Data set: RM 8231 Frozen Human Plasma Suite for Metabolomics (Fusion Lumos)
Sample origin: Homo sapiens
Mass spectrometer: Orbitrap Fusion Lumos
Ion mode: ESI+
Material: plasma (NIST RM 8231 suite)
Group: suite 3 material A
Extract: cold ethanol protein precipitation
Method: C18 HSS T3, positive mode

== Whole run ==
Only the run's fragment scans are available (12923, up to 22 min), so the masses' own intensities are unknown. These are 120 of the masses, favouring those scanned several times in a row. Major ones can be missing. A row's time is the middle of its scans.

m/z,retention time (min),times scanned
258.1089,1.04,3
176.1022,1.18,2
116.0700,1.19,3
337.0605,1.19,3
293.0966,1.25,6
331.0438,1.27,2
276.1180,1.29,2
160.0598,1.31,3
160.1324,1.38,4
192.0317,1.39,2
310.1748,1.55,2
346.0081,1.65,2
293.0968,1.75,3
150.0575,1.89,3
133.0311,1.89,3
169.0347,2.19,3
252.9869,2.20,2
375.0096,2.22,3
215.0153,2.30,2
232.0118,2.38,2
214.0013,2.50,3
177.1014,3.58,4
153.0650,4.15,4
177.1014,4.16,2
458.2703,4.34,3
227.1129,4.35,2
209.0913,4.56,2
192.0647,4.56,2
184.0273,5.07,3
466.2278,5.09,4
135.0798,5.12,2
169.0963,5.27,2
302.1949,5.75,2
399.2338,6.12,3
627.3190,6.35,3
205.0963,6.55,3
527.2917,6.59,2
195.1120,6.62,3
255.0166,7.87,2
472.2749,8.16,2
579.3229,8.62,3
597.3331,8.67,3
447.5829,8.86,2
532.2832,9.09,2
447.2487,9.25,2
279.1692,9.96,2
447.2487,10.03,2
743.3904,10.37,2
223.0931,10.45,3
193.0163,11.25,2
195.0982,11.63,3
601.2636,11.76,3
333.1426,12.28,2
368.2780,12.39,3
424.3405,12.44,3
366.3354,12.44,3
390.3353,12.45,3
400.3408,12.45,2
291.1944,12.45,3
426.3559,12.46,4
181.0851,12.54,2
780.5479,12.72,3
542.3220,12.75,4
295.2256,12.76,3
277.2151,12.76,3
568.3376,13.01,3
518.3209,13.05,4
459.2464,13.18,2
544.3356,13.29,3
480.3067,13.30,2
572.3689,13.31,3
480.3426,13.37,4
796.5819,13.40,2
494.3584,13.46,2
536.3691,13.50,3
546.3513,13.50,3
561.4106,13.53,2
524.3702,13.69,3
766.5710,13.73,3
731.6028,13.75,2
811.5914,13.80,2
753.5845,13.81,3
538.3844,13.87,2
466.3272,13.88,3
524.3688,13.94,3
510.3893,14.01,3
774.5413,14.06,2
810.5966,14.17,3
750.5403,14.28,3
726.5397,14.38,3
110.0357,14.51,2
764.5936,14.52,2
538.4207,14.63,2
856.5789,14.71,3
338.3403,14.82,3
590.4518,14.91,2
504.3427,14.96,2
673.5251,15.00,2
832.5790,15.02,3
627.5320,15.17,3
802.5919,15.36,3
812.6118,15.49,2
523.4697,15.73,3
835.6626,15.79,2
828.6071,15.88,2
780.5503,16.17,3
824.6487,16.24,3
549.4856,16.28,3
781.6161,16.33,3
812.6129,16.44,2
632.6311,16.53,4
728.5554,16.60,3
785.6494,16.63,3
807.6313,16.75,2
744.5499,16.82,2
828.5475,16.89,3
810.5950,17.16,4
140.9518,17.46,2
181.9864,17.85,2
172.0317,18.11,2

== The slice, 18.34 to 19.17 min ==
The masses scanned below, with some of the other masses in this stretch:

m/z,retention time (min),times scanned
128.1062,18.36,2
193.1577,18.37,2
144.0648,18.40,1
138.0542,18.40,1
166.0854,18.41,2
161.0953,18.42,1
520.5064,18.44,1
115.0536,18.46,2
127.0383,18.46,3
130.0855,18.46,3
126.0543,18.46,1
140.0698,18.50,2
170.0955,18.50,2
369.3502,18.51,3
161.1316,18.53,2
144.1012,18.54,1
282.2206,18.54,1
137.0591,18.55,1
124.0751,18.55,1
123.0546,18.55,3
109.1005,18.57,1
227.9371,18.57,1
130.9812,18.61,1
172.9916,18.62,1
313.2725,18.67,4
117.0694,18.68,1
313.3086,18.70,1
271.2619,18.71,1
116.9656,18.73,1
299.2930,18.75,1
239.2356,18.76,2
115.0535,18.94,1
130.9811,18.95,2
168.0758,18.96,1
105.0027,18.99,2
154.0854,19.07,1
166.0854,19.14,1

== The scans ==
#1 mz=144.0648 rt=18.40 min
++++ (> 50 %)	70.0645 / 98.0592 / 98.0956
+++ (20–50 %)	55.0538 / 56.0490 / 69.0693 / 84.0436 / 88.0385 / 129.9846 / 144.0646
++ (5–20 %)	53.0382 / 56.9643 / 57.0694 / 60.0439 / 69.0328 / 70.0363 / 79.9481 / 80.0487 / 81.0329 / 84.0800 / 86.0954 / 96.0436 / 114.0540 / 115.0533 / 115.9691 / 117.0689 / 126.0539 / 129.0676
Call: Composition C6H10NO3+; not identified further.
Peaks:
m/z 53.0382 C4H5+ loss of C2H5NO3
m/z 55.0538 C4H7+ loss of C2H3NO3
m/z 56.0490 C3H6N+ loss of C3H4O3
m/z 57.0694 C4H9+ loss of C2HNO3
m/z 60.0439 C2H6NO+ loss of C4H4O2
m/z 69.0328 C4H5O+ loss of C2H5NO2
m/z 69.0693 C5H9+ loss of CHNO3
m/z 70.0645 C4H8N+ loss of C2H2O3
m/z 80.0487 C5H6N+ loss of CH2O2 + H2O
m/z 81.0329 C5H5O+ loss of CH5NO2
m/z 84.0436 C4H6NO+ loss of C2H4O2
m/z 88.0385 C3H6NO2+ loss of C3H4O
m/z 96.0436 C5H6NO+ loss of CH4O2
m/z 98.0592 C5H8NO+ loss of CH2O2
m/z 114.0540 C5H8NO2+ loss of CH2O
m/z 126.0539 C6H8NO2+ loss of H2O
m/z 144.0646 C6H10NO3+ precursor

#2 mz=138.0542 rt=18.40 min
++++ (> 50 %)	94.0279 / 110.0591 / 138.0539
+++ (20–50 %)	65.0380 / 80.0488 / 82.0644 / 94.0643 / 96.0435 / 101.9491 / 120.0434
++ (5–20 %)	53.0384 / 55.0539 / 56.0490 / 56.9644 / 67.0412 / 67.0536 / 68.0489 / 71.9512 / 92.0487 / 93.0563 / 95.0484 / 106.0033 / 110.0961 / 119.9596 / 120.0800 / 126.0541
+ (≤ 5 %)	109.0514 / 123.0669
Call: Composition C7H8NO2+; not identified further.
Peaks:
m/z 53.0384 C4H5+ loss of C3H3NO2
m/z 55.0539 C4H7+ loss of C3HNO2
m/z 56.0490 C3H6N+ loss of C4H2O2
m/z 65.0380 C5H5+ loss of C2H3NO2
m/z 67.0536 C5H7+ loss of C2HNO2
m/z 68.0489 C4H6N+ loss of C3H2O2
m/z 80.0488 C5H6N+ loss of C2H2O2
m/z 82.0644 C5H8N+ loss of C2O2
m/z 92.0487 C6H6N+ loss of CH2O2
m/z 93.0563 C6H7N+•
m/z 94.0279 C5H4NO+ loss of C2H4O
m/z 94.0643 C6H8N+ loss of CO2
m/z 95.0484 C6H7O+ loss of HNCO
m/z 96.0435 C5H6NO+ loss of C2H2O
m/z 110.0591 C6H8NO+ loss of CO
m/z 120.0434 C7H6NO+ loss of H2O
m/z 138.0539 C7H8NO2+ precursor

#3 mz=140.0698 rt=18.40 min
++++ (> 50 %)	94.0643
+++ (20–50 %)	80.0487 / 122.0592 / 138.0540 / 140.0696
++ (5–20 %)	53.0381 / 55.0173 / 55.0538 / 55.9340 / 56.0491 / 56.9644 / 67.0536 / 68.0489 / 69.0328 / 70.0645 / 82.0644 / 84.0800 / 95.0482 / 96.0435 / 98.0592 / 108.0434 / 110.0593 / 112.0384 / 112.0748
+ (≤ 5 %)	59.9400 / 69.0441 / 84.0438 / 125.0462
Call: Composition C7H10NO2+; not identified further.
Peaks:
m/z 53.0381 C4H5+ loss of C3H5NO2
m/z 55.0173 C3H3O+ loss of C4H7NO
m/z 55.0538 C4H7+ loss of C3H3NO2
m/z 56.0491 C3H6N+ loss of C4H4O2
m/z 67.0536 C5H7+ loss of C2H3NO2
m/z 68.0489 C4H6N+ loss of C3H4O2
m/z 69.0328 C4H5O+ loss of C3H5NO
m/z 70.0645 C4H8N+ loss of C3H2O2
m/z 80.0487 C5H6N+ loss of C2H4O2
m/z 82.0644 C5H8N+ loss of C2H2O2
m/z 84.0438 C4H6NO+ loss of C3H4O
m/z 84.0800 C5H10N+ loss of C2O2
m/z 94.0643 C6H8N+ loss of CH2O2
m/z 95.0482 C6H7O+ loss of CH3NO
m/z 96.0435 C5H6NO+ loss of C2H4O
m/z 98.0592 C5H8NO+ loss of C2H2O
m/z 108.0434 C6H6NO+ loss of CH4O
m/z 110.0593 C6H8NO+ loss of CH2O
m/z 112.0384 C5H6NO2+ loss of C2H4
m/z 112.0748 C6H10NO+ loss of CO
m/z 122.0592 C7H8NO+ loss of H2O
m/z 140.0696 C7H10NO2+ precursor

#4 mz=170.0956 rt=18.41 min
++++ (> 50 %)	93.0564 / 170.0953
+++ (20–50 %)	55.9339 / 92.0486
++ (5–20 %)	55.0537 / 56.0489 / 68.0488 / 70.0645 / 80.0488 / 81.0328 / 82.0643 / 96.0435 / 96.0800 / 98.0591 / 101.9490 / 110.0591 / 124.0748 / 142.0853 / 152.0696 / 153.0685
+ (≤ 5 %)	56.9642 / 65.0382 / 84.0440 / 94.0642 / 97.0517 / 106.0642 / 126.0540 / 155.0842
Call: Composition C12H12N+; not identified further. Likely class: Benzene and substituted derivatives.
Peaks:
m/z 55.0537 C4H7+
m/z 56.0489 C3H6N+
m/z 65.0382 C5H5+
m/z 68.0488 C4H6N+
m/z 70.0645 C4H8N+
m/z 80.0488 C5H6N+ loss of C7H6
m/z 82.0643 C5H8N+ loss of C7H4
m/z 92.0486 C6H6N+ loss of C6H6
m/z 93.0564 C6H7N+•
m/z 94.0642 C6H8N+ loss of C6H4
m/z 106.0642 C7H8N+ loss of C5H4
m/z 153.0685 C12H9+ loss of NH3
m/z 170.0953 C12H12N+ precursor

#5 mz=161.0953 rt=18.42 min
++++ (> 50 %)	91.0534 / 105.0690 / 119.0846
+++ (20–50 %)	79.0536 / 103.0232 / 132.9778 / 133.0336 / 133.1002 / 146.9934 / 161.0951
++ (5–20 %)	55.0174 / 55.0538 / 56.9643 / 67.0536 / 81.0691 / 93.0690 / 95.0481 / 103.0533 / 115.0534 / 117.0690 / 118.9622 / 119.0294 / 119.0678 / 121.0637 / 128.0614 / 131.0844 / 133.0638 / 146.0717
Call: Composition C11H13O+; not identified further.
Peaks:
m/z 55.0174 C3H3O+
m/z 55.0538 C4H7+
m/z 67.0536 C5H7+ loss of C6H6O
m/z 79.0536 C6H7+ loss of C5H6O
m/z 81.0691 C6H9+ loss of C5H4O
m/z 91.0534 C7H7+ loss of C4H6O
m/z 93.0690 C7H9+ loss of C4H4O
m/z 95.0481 C6H7O+ loss of C5H6
m/z 103.0533 C8H7+ loss of C3H6O
m/z 105.0690 C8H9+ loss of C3H4O
m/z 115.0534 C9H7+ loss of C2H6O
m/z 117.0690 C9H9+ loss of C2H4O
m/z 119.0846 C9H11+ loss of C2H2O
m/z 121.0637 C8H9O+ loss of C3H4
m/z 131.0844 C10H11+ loss of CH2O
m/z 133.0638 C9H9O+ loss of C2H4
m/z 133.1002 C10H13+ loss of CO
m/z 146.0717 C10H10O+•
m/z 161.0951 C11H13O+ precursor

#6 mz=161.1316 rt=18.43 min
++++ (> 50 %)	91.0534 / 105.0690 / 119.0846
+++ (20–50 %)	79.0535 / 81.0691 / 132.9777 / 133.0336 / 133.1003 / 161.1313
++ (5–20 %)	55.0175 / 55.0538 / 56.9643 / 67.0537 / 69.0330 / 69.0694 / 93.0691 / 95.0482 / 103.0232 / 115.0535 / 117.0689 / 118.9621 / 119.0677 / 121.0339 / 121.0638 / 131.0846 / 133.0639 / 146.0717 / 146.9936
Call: Composition C12H17+; not identified further.
Peaks:
m/z 55.0538 C4H7+
m/z 67.0537 C5H7+ loss of C7H10
m/z 69.0694 C5H9+ loss of C7H8
m/z 79.0535 C6H7+ loss of C6H10
m/z 81.0691 C6H9+ loss of C6H8
m/z 91.0534 C7H7+ loss of C5H10
m/z 93.0691 C7H9+ loss of C5H8
m/z 105.0690 C8H9+ loss of C4H8
m/z 117.0689 C9H9+ loss of C3H8
m/z 119.0846 C9H11+ loss of C3H6
m/z 131.0846 C10H11+ loss of C2H6
m/z 133.1003 C10H13+ loss of C2H4
m/z 161.1313 C12H17+ precursor
Possible structures for C12H18O [M+H-H2O]+ (probability):
19% 1-ethenyl-2-methyl-5-prop-1-en-2-ylcyclohex-2-en-1-ol, C=CC1(O)CC(C(=C)C)CC=C1C
81% none of these

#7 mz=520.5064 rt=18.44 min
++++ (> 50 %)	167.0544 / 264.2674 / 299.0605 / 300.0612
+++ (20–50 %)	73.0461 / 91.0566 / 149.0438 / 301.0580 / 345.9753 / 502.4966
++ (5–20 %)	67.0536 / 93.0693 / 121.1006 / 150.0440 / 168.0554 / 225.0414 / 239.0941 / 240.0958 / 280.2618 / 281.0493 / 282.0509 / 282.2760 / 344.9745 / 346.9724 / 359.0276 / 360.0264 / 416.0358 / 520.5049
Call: Fragments are those of a ceramide. Mass fits Cer 18:1;O2/16:0, C34H67NO3, as [M+H-H2O]+.
Peaks:
m/z 67.0536 C5H7+
m/z 93.0693 C7H9+
m/z 121.1006 C9H13+
m/z 264.2674 C18H34N+
m/z 280.2618 C18H34NO+
m/z 520.5049 C34H66NO2+ precursor

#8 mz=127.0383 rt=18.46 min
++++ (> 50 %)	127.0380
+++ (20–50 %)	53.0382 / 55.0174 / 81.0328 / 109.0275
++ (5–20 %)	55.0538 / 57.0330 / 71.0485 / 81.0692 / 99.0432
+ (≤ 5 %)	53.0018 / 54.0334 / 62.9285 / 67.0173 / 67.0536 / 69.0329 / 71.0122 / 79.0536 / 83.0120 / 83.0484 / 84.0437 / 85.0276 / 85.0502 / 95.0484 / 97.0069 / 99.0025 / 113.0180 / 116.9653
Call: Composition C6H7O3+; not identified further.
Peaks:
m/z 53.0382 C4H5+ loss of C2H2O3
m/z 55.0174 C3H3O+ loss of C3H4O2
m/z 55.0538 C4H7+ loss of C2O3
m/z 57.0330 C3H5O+ loss of C3H2O2
m/z 69.0329 C4H5O+ loss of C2H2O2
m/z 71.0485 C4H7O+ loss of C2O2
m/z 81.0328 C5H5O+ loss of CH2O2
m/z 83.0120 C4H3O2+ loss of C2H4O
m/z 83.0484 C5H7O+ loss of CO2
m/z 85.0276 C4H5O2+ loss of C2H2O
m/z 99.0432 C5H7O2+ loss of CO
m/z 109.0275 C6H5O2+ loss of H2O
m/z 127.0380 C6H7O3+ precursor

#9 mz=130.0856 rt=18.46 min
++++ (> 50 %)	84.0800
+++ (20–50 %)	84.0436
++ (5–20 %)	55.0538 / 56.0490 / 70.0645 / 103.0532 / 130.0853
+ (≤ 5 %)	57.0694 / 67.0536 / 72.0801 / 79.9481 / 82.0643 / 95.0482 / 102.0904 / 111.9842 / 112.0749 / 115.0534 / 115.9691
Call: Composition C6H12NO2+; not identified further.
Peaks:
m/z 55.0538 C4H7+ loss of C2H5NO2
m/z 56.0490 C3H6N+ loss of C3H6O2
m/z 70.0645 C4H8N+ loss of C2H4O2
m/z 72.0801 C4H10N+ loss of C2H2O2
m/z 84.0436 C4H6NO+ loss of C2H6O
m/z 84.0800 C5H10N+ loss of CH2O2
m/z 130.0853 C6H12NO2+ precursor

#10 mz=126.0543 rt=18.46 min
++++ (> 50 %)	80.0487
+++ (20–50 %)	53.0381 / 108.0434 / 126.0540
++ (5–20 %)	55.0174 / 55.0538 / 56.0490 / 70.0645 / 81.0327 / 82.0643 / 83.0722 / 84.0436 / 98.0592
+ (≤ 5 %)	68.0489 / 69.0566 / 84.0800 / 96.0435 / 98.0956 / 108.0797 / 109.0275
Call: Composition C6H8NO2+; not identified further.
Peaks:
m/z 53.0381 C4H5+ loss of C2H3NO2
m/z 55.0174 C3H3O+ loss of C3H5NO
m/z 55.0538 C4H7+ loss of C2HNO2
m/z 56.0490 C3H6N+ loss of C3H2O2
m/z 68.0489 C4H6N+ loss of C2H2O2
m/z 70.0645 C4H8N+ loss of C2O2
m/z 80.0487 C5H6N+ loss of CH2O2
m/z 81.0327 C5H5O+ loss of CH3NO
m/z 82.0643 C5H8N+ loss of CO2
m/z 84.0436 C4H6NO+ loss of C2H2O
m/z 98.0592 C5H8NO+ loss of CO
m/z 108.0434 C6H6NO+ loss of H2O
m/z 126.0540 C6H8NO2+ precursor

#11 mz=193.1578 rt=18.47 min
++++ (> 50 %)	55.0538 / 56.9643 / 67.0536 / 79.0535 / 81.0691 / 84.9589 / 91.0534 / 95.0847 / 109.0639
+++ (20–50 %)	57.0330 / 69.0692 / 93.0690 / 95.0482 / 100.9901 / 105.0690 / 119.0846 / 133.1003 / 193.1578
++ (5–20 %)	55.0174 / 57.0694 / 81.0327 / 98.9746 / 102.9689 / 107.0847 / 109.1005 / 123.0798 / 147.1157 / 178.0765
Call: Composition C13H21O+; not identified further.
Peaks:
m/z 55.0174 C3H3O+
m/z 55.0538 C4H7+
m/z 57.0330 C3H5O+
m/z 57.0694 C4H9+
m/z 67.0536 C5H7+
m/z 69.0692 C5H9+
m/z 79.0535 C6H7+
m/z 81.0327 C5H5O+
m/z 81.0691 C6H9+
m/z 91.0534 C7H7+
m/z 93.0690 C7H9+
m/z 95.0482 C6H7O+ loss of C7H14
m/z 95.0847 C7H11+ loss of C6H10O
m/z 105.0690 C8H9+ loss of C5H12O
m/z 107.0847 C8H11+ loss of C5H10O
m/z 109.0639 C7H9O+ loss of C6H12
m/z 109.1005 C8H13+ loss of C5H8O
m/z 119.0846 C9H11+ loss of C4H10O
m/z 123.0798 C8H11O+ loss of C5H10
m/z 133.1003 C10H13+ loss of C3H8O
m/z 147.1157 C11H15+ loss of C2H6O
m/z 193.1578 C13H21O+ precursor

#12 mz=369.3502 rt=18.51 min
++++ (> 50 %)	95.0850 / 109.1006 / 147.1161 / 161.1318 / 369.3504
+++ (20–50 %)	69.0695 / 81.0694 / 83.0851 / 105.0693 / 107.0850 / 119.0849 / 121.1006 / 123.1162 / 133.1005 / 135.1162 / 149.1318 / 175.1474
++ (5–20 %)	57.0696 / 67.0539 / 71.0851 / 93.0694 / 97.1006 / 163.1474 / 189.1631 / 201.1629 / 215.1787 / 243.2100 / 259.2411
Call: Composition C27H45+; not identified further.
Peaks:
m/z 57.0696 C4H9+
m/z 67.0539 C5H7+
m/z 69.0695 C5H9+
m/z 71.0851 C5H11+
m/z 81.0694 C6H9+
m/z 83.0851 C6H11+
m/z 93.0694 C7H9+
m/z 95.0850 C7H11+
m/z 97.1006 C7H13+
m/z 105.0693 C8H9+
m/z 107.0850 C8H11+
m/z 109.1006 C8H13+
m/z 119.0849 C9H11+
m/z 121.1006 C9H13+
m/z 123.1162 C9H15+
m/z 133.1005 C10H13+
m/z 135.1162 C10H15+
m/z 147.1161 C11H15+
m/z 149.1318 C11H17+
m/z 161.1318 C12H17+
m/z 163.1474 C12H19+
m/z 175.1474 C13H19+
m/z 189.1631 C14H21+
m/z 201.1629 C15H21+
m/z 215.1787 C16H23+
m/z 259.2411 C19H31+
m/z 369.3504 C27H45+ precursor

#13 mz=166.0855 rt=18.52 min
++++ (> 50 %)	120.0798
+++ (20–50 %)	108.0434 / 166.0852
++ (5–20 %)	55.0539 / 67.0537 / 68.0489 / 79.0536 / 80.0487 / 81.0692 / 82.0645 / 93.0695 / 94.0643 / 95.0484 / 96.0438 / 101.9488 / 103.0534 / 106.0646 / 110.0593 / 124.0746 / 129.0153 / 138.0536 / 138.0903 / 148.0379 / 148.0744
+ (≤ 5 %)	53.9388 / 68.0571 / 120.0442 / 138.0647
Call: Composition C9H12NO2+; not identified further.
Peaks:
m/z 55.0539 C4H7+
m/z 67.0537 C5H7+ loss of C4H5NO2
m/z 68.0489 C4H6N+ loss of C5H6O2
m/z 79.0536 C6H7+ loss of C3H5NO2
m/z 80.0487 C5H6N+ loss of C4H6O2
m/z 81.0692 C6H9+ loss of C3H3NO2
m/z 82.0645 C5H8N+ loss of C4H4O2
m/z 93.0695 C7H9+ loss of C2H3NO2
m/z 94.0643 C6H8N+ loss of C3H4O2
m/z 95.0484 C6H7O+ loss of C3H5NO
m/z 96.0438 C5H6NO+ loss of C4H6O
m/z 103.0534 C8H7+ loss of CH5NO2
m/z 106.0646 C7H8N+ loss of C2H4O2
m/z 108.0434 C6H6NO+ loss of C3H6O
m/z 110.0593 C6H8NO+ loss of C3H4O
m/z 120.0442 C7H6NO+ loss of C2H6O
m/z 120.0798 C8H10N+ loss of CH2O2
m/z 124.0746 C7H10NO+ loss of C2H2O
m/z 138.0536 C7H8NO2+ loss of C2H4
m/z 138.0903 C8H12NO+ loss of CO
m/z 148.0744 C9H10NO+ loss of H2O
m/z 166.0852 C9H12NO2+ precursor

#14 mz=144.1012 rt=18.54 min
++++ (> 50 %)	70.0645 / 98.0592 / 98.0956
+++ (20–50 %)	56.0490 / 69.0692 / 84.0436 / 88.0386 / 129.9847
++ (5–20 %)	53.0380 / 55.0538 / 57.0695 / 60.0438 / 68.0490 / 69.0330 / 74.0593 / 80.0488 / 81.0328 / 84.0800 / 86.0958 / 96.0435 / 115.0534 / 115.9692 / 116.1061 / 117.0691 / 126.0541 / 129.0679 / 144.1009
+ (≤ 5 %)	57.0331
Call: Composition C7H14NO2+; not identified further.
Peaks:
m/z 53.0380 C4H5+ loss of C3H9NO2
m/z 55.0538 C4H7+ loss of C3H7NO2
m/z 56.0490 C3H6N+ loss of C4H8O2
m/z 57.0331 C3H5O+ loss of C4H9NO
m/z 57.0695 C4H9+ loss of C3H5NO2
m/z 60.0438 C2H6NO+ loss of C5H8O
m/z 68.0490 C4H6N+ loss of C3H8O2
m/z 69.0330 C4H5O+ loss of C3H9NO
m/z 69.0692 C5H9+ loss of C2H5NO2
m/z 70.0645 C4H8N+ loss of C3H6O2
m/z 74.0593 C3H8NO+ loss of C4H6O
m/z 80.0488 C5H6N+
m/z 81.0328 C5H5O+
m/z 84.0436 C4H6NO+ loss of C3H8O
m/z 84.0800 C5H10N+ loss of C2H4O2
m/z 86.0958 C5H12N+ loss of C2H2O2
m/z 88.0386 C3H6NO2+ loss of C4H8
m/z 96.0435 C5H6NO+
m/z 98.0592 C5H8NO+ loss of C2H6O
m/z 98.0956 C6H12N+ loss of CH2O2
m/z 116.1061 C6H14NO+ loss of CO
m/z 144.1009 C7H14NO2+ precursor

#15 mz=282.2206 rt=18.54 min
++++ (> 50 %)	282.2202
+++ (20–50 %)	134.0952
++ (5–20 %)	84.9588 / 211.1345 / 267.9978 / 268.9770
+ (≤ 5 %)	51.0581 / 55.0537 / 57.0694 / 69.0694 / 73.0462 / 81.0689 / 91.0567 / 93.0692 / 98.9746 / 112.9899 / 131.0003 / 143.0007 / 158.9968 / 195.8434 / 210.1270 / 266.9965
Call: Composition C20H28N+; not identified further.
Peaks:
m/z 55.0537 C4H7+
m/z 57.0694 C4H9+
m/z 69.0694 C5H9+
m/z 81.0689 C6H9+
m/z 93.0692 C7H9+
m/z 134.0952 C9H12N+
m/z 210.1270 C15H16N+ loss of C5H12
m/z 211.1345 C15H17N+•
m/z 282.2202 C20H28N+ precursor
Possible structures for C20H27N [M+H]+ (probability):
11% N-phenyl-4-(2,4,4-trimethylpentan-2-yl)aniline, CC(C)(C)CC(C)(C)c1ccc(Nc2ccccc2)cc1
4% DBDPA, CC(C)(C)c1ccc(Nc2ccc(C(C)(C)C)cc2)cc1
85% none of these

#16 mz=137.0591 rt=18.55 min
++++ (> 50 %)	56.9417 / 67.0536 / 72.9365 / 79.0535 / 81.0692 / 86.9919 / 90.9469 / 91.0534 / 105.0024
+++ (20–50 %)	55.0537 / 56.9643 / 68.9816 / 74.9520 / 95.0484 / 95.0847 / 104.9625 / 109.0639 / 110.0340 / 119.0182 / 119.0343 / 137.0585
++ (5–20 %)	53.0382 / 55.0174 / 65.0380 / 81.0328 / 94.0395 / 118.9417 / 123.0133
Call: Composition C8H9O2+; not identified further. This ion alone may not settle the call.

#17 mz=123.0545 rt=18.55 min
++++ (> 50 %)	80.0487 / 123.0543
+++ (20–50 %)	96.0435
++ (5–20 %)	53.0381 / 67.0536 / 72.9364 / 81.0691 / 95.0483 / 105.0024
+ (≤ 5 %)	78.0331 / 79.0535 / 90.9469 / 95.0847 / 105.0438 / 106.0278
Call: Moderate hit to Nicotinamide, NC(=O)c1cccnc1; C6H6N2O as [M+H]+. The formula is firmer than the structure. Alternative with the same formula: Isonicotinamide (NC(=O)c1ccncc1). (Organoheterocyclic compounds > Pyridines and derivatives).
Peaks:
m/z 53.0381 C4H5+ loss of C2H2N2O
m/z 78.0331 C5H4N+ loss of CH3NO
m/z 80.0487 C5H6N+ loss of HNCO
m/z 96.0435 C5H6NO+ loss of HCN
m/z 105.0438 C6H5N2+ loss of H2O
m/z 106.0278 C6H4NO+ loss of NH3
m/z 123.0543 C6H7N2O+ precursor

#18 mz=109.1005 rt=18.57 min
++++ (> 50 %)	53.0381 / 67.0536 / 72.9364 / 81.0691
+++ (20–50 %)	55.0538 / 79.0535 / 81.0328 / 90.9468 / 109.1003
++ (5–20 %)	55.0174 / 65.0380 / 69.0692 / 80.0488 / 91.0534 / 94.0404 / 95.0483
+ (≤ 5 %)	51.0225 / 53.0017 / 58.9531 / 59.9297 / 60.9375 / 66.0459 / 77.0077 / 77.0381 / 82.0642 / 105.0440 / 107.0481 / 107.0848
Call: Composition C8H13+; not identified further. Possibly formed in the source.
Peaks:
m/z 51.0225 C4H3+ loss of C4H10
m/z 53.0381 C4H5+ loss of C4H8
m/z 55.0538 C4H7+ loss of C4H6
m/z 65.0380 C5H5+ loss of C3H8
m/z 67.0536 C5H7+ loss of C3H6
m/z 69.0692 C5H9+ loss of C3H4
m/z 79.0535 C6H7+ loss of C2H6
m/z 81.0691 C6H9+ loss of C2H4
m/z 109.1003 C8H13+ precursor

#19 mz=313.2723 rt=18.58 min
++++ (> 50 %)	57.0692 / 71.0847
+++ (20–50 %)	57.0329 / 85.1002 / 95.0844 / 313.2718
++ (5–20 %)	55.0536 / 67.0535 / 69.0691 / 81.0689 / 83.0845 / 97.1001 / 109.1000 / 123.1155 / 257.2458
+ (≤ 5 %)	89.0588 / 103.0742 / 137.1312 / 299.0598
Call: Composition C19H37O3+; not identified further. Likely class: Glycerolipids.
Peaks:
m/z 55.0536 C4H7+
m/z 57.0329 C3H5O+
m/z 57.0692 C4H9+
m/z 67.0535 C5H7+
m/z 69.0691 C5H9+
m/z 71.0847 C5H11+
m/z 81.0689 C6H9+
m/z 83.0845 C6H11+
m/z 85.1002 C6H13+
m/z 95.0844 C7H11+
m/z 97.1001 C7H13+
m/z 103.0742 C5H11O2+
m/z 109.1000 C8H13+
m/z 123.1155 C9H15+
m/z 257.2458 C16H33O2+ loss of C3H4O
m/z 313.2718 C19H37O3+ precursor

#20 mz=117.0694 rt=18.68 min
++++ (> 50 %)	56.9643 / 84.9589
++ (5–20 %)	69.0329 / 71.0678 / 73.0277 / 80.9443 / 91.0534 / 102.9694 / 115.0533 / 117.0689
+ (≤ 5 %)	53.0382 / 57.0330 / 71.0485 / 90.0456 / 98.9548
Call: Composition C9H9+; not identified further. Possibly formed in the source. Some main peaks are unassigned, so the spectrum may be mixed.

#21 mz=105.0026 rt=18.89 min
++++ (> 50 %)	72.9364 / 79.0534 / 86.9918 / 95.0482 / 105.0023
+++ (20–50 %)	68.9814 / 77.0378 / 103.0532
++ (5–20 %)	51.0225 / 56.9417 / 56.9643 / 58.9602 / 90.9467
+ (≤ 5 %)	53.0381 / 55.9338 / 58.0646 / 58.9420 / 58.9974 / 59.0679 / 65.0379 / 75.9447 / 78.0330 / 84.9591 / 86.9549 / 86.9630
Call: Precursor loses H2O to 86.9918, 2 H2O to 68.9814.

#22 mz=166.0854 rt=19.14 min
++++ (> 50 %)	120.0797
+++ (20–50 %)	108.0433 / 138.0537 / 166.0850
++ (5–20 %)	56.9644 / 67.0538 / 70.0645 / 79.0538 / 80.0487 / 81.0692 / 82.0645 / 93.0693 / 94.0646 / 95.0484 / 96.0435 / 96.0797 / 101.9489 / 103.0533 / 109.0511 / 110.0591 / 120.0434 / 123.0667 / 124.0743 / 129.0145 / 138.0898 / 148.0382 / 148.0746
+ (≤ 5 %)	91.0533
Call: Composition C9H12NO2+; not identified further. A better scan would help confirm this.
Peaks:
m/z 67.0538 C5H7+ loss of C4H5NO2
m/z 70.0645 C4H8N+ loss of C5H4O2
m/z 79.0538 C6H7+ loss of C3H5NO2
m/z 80.0487 C5H6N+ loss of C4H6O2
m/z 81.0692 C6H9+ loss of C3H3NO2
m/z 82.0645 C5H8N+ loss of C4H4O2
m/z 91.0533 C7H7+ loss of C2H5NO2
m/z 93.0693 C7H9+ loss of C2H3NO2
m/z 94.0646 C6H8N+ loss of C3H4O2
m/z 95.0484 C6H7O+ loss of C3H5NO
m/z 96.0435 C5H6NO+ loss of C4H6O
m/z 96.0797 C6H10N+ loss of C3H2O2
m/z 103.0533 C8H7+ loss of CH5NO2
m/z 108.0433 C6H6NO+ loss of C3H6O
m/z 110.0591 C6H8NO+ loss of C3H4O
m/z 120.0434 C7H6NO+ loss of C2H6O
m/z 120.0797 C8H10N+ loss of CH2O2
m/z 124.0743 C7H10NO+ loss of C2H2O
m/z 138.0537 C7H8NO2+ loss of C2H4
m/z 138.0898 C8H12NO+ loss of CO
m/z 148.0746 C9H10NO+ loss of H2O
m/z 166.0850 C9H12NO2+ precursor

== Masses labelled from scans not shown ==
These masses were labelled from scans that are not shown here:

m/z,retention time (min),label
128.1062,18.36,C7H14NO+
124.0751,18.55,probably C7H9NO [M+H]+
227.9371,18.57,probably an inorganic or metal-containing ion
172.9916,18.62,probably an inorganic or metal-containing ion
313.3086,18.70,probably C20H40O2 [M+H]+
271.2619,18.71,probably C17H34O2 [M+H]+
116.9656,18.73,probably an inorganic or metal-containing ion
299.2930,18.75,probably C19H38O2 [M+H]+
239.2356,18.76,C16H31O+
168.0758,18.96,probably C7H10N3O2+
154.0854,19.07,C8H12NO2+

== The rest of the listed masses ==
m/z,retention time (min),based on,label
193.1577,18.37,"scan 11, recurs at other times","C13H21O+ (perhaps background, or a peak's tail)"
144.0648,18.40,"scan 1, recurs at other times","C6H10NO3+ (perhaps background, or a peak's tail)"
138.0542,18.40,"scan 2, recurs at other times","C7H8NO2+ (perhaps background, or a peak's tail)"
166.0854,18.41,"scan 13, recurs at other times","C9H12NO2+ (perhaps background, or a peak's tail)"
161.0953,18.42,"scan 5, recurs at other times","C11H13O+ (perhaps background, or a peak's tail)"
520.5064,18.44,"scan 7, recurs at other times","Cer 18:1;O2/16:0, C34H67NO3 [M+H-H2O]+ (perhaps background, or a peak's tail)"
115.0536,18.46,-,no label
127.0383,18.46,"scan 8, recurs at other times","C6H7O3+ (perhaps background, or a peak's tail)"
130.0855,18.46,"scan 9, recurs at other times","C6H12NO2+ (perhaps background, or a peak's tail)"
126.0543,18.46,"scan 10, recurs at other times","C6H8NO2+ (perhaps background, or a peak's tail)"
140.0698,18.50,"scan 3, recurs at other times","C7H10NO2+ (perhaps background, or a peak's tail)"
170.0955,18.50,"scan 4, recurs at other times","C12H12N+ (perhaps background, or a peak's tail)"
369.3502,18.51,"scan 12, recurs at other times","C27H45+ (perhaps background, or a peak's tail)"
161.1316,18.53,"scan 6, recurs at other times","C12H17+ (perhaps background, or a peak's tail)"
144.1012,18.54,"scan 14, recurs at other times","C7H14NO2+ (perhaps background, or a peak's tail)"
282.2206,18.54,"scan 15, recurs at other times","C20H28N+ (perhaps background, or a peak's tail)"
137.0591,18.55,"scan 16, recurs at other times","probably C8H9O2+ (perhaps background, or a peak's tail)"
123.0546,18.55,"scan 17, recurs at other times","tentatively Nicotinamide or an isomer, C6H6N2O [M+H]+ (perhaps background, or a peak's tail)"
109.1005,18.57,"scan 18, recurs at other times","C8H13+ (perhaps background, or a peak's tail)"
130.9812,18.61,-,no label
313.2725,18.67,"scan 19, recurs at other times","C19H37O3+ (perhaps background, or a peak's tail)"
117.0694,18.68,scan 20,probably C9H9+ (the spectrum may be mixed)
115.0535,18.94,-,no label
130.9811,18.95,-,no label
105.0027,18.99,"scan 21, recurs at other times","no label (perhaps background, or a peak's tail)"
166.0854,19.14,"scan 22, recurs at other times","probably C9H12NO2+ (perhaps background, or a peak's tail)"